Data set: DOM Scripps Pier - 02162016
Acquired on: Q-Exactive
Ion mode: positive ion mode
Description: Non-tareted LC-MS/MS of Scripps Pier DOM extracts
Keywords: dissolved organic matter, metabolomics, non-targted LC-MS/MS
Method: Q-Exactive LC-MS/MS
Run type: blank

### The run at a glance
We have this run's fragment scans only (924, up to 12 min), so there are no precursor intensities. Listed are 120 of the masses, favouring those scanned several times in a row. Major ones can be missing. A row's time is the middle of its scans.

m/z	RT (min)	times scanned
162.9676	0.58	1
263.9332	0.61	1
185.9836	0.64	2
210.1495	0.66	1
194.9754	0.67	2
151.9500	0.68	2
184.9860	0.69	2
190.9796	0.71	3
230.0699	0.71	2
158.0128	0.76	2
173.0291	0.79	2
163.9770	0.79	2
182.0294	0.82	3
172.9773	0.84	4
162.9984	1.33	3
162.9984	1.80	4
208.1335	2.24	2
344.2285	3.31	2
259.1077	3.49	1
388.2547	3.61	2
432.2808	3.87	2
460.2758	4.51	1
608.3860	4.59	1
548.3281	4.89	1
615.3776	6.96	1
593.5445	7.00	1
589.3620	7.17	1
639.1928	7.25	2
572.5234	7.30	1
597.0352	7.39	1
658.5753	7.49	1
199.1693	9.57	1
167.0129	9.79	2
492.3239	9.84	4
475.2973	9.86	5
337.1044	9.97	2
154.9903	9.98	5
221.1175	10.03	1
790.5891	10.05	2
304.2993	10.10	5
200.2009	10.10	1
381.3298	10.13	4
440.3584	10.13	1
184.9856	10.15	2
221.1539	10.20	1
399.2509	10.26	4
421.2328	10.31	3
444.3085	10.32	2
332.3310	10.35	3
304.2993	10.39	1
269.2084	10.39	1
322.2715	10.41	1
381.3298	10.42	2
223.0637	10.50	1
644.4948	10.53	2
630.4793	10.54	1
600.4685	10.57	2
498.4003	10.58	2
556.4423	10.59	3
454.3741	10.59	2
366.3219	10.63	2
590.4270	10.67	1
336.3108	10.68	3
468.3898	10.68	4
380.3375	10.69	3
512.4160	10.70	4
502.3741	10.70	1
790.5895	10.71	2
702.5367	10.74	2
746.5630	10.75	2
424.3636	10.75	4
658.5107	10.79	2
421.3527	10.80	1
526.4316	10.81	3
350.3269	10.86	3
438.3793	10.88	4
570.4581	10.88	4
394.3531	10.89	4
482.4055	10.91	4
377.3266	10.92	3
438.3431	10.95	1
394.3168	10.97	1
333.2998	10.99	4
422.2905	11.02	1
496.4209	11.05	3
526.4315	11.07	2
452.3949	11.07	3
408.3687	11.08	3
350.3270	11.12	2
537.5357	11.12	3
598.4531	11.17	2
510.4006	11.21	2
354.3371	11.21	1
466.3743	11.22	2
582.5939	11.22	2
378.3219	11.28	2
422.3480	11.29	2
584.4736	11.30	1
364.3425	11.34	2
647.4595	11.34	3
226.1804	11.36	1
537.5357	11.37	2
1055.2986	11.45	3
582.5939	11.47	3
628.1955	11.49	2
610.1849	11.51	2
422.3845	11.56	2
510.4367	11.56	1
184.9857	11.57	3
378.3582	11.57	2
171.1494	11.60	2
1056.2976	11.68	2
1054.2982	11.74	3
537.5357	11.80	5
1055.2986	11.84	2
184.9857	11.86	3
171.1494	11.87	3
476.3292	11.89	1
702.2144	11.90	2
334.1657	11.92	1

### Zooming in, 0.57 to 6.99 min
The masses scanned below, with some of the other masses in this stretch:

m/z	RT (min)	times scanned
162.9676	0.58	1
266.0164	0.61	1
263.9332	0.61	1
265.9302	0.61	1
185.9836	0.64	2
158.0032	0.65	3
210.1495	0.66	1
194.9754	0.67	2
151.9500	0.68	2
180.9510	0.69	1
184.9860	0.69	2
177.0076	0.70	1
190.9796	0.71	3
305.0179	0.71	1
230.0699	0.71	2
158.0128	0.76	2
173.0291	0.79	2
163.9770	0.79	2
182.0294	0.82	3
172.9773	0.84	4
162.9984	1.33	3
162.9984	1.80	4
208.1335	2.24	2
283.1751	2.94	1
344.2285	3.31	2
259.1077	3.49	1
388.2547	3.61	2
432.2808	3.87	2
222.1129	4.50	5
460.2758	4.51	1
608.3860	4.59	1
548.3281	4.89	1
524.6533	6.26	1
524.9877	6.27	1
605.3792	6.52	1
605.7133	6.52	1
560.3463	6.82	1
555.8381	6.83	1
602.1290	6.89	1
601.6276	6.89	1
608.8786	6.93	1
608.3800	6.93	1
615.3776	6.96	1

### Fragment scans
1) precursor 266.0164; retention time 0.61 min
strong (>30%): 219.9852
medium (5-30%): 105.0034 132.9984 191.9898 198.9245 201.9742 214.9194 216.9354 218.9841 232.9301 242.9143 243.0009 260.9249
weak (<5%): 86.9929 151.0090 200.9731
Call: Reads as inorganic or metal-containing ion. Confidence 0.80.

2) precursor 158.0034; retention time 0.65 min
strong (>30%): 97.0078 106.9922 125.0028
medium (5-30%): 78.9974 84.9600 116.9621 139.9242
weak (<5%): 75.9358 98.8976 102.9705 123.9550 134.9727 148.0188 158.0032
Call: Reads as calcium adduct ion (CaC6H4N3+). Confidence 0.67.

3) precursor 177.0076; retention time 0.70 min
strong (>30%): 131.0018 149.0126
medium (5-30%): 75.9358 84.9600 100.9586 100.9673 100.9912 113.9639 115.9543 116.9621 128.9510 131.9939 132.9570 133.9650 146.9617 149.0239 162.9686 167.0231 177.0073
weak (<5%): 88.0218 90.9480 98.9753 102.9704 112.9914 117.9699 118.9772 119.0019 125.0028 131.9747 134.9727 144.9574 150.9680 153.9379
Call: Reads as metal adduct ion. Confidence 0.97.

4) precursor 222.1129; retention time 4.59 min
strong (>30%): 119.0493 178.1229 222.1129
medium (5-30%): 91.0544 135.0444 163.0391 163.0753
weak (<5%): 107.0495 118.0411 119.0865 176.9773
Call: C12H16NO3+; most likely C12H15NO3 as [M+H]+. No structure assigned. Confidence 0.84.
Assigned peaks:
91.0544: C7H7+
119.0493: C8H7O+
135.0444: C8H7O2+ (loss of C4H9NO)
163.0391: C9H7O3+ (loss of C3H9N)
163.0753: C10H11O2+ (loss of C2H5NO)
178.1229: C11H16NO+ (loss of CO2)
222.1129: C12H16NO3+ (precursor)

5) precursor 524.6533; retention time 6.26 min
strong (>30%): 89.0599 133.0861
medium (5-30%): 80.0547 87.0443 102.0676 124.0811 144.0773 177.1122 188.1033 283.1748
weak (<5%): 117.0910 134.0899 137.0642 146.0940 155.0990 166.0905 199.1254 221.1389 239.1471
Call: By mass alone: 89.0599 C4H9O2+, 87.0443 C4H7O2+. Formula: undetermined. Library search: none.

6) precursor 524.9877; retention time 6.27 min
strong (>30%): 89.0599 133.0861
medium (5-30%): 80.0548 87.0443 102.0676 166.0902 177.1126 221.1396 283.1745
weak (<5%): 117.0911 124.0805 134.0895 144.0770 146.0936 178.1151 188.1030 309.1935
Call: By mass alone: 89.0599 C4H9O2+, 87.0443 C4H7O2+. Formula: undetermined. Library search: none.

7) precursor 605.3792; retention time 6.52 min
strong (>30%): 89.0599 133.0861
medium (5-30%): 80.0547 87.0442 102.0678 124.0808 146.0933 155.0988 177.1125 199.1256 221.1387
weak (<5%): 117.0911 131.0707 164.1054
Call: Tentative composition C27H57O14+. Confidence 0.78. Class: Organooxygen compounds.
Assigned peaks:
87.0442: C4H7O2+
89.0599: C4H9O2+
177.1125: C8H17O4+
221.1387: C10H21O5+

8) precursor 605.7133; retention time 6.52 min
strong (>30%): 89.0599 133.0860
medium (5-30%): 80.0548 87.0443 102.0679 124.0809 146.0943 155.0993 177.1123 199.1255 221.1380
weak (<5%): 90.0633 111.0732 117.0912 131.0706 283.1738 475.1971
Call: By mass alone: 89.0599 C4H9O2+, 87.0443 C4H7O2+. Formula: undetermined. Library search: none.

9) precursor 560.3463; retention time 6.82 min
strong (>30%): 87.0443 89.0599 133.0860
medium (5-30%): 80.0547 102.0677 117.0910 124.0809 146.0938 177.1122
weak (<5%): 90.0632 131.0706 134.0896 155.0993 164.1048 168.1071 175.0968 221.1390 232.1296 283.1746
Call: By mass alone: 89.0599 C4H9O2+, 87.0443 C4H7O2+. Formula: undetermined. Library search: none.

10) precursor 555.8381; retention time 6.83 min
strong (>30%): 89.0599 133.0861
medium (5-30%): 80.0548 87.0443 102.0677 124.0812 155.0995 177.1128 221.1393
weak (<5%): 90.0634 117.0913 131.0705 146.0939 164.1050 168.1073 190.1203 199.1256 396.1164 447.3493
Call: By mass alone: 89.0599 C4H9O2+, 87.0443 C4H7O2+. Formula: undetermined. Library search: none.

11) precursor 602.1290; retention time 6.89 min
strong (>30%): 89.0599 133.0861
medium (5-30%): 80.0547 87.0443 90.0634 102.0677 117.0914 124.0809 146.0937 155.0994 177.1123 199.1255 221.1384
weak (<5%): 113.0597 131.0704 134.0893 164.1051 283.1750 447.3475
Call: By mass alone: 89.0599 C4H9O2+, 87.0443 C4H7O2+. Formula: undetermined. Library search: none.

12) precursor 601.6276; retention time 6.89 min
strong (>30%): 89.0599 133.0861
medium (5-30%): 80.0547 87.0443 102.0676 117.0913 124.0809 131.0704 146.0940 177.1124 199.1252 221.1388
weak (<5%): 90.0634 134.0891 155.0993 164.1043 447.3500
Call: By mass alone: 89.0599 C4H9O2+, 87.0443 C4H7O2+. Formula: undetermined. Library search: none.

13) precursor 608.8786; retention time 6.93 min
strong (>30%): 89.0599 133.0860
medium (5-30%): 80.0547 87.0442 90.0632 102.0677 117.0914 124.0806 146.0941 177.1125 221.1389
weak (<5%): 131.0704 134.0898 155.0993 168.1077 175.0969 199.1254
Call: By mass alone: 89.0599 C4H9O2+, 87.0442 C4H7O2+. Formula: undetermined. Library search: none.

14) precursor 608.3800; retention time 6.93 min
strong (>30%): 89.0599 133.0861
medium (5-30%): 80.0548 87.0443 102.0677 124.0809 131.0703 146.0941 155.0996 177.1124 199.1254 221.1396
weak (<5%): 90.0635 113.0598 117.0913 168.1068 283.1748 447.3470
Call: Likely HO-PEG13-OH, OCCOCCOCCOCCOCCOCCOCCOCCOCCOCCOCCOCCOCCO (C26H54O14, [M+NH4]+). Confidence 0.76. Class: Organooxygen compounds.
Assigned peaks:
87.0443: C4H7O2+
89.0599: C4H9O2+ (piece *CCOCCO)
117.0913: C6H13O2+
131.0703: C6H11O3+
177.1124: C8H17O4+ (piece *CCOCCOCCOCCO)
221.1396: C10H21O5+ (piece *CCOCCOCCOCCOCCO)
283.1748: C12H27O7+ (piece *OCCOCCOCCOCCOCCOCCO)
Possible structures for C26H54O14 [M+NH4]+ (probability):
HO-PEG13-OH, OCCOCCOCCOCCOCCOCCOCCOCCOCCOCCOCCOCCOCCO: 0.76
not listed: 0.24

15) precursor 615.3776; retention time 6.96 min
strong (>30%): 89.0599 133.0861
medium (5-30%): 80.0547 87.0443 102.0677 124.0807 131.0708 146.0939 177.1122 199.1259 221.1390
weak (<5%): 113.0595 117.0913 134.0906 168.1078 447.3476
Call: By mass alone: 89.0599 C4H9O2+, 87.0443 C4H7O2+. Formula: undetermined. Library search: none.

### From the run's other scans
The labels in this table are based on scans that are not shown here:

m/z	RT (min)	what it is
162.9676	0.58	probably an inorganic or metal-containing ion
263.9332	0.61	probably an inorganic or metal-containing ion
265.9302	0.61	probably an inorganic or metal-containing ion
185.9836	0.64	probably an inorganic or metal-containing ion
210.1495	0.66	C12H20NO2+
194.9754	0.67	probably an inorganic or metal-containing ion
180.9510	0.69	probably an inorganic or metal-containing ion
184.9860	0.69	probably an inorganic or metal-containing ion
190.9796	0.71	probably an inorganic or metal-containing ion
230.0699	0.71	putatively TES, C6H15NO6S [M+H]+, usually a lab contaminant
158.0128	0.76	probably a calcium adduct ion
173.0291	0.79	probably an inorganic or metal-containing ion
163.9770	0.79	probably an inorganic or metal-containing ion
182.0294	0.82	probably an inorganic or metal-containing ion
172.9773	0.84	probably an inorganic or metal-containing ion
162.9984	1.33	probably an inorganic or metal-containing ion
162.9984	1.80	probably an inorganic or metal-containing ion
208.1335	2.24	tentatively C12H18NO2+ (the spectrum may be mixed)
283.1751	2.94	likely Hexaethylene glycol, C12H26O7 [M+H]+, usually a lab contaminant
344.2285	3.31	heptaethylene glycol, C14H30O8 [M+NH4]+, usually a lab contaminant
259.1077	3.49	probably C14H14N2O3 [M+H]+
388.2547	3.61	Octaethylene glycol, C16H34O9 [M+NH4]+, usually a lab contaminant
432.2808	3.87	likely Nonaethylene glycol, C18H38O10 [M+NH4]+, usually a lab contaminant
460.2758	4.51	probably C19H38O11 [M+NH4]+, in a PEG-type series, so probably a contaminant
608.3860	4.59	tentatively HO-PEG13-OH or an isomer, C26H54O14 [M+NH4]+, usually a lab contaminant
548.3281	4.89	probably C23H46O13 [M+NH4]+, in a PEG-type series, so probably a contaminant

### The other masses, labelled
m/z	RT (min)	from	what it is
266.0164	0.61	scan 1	probably an inorganic or metal-containing ion
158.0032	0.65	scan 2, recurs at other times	probably a calcium adduct ion (perhaps background, or a peak's tail)
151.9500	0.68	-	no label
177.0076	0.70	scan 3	probably a metal adduct ion
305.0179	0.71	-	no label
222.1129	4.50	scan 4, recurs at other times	probably C12H15NO3 [M+H]+ (perhaps background, or a peak's tail)
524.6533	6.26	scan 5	no label
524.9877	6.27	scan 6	no label
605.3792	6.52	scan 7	tentatively C27H57O14+
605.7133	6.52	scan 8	no label
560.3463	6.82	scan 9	no label
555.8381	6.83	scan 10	no label
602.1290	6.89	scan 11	no label
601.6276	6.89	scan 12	no label
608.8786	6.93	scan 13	no label
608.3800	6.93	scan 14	likely HO-PEG13-OH, C26H54O14 [M+NH4]+, usually a lab contaminant
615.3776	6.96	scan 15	no label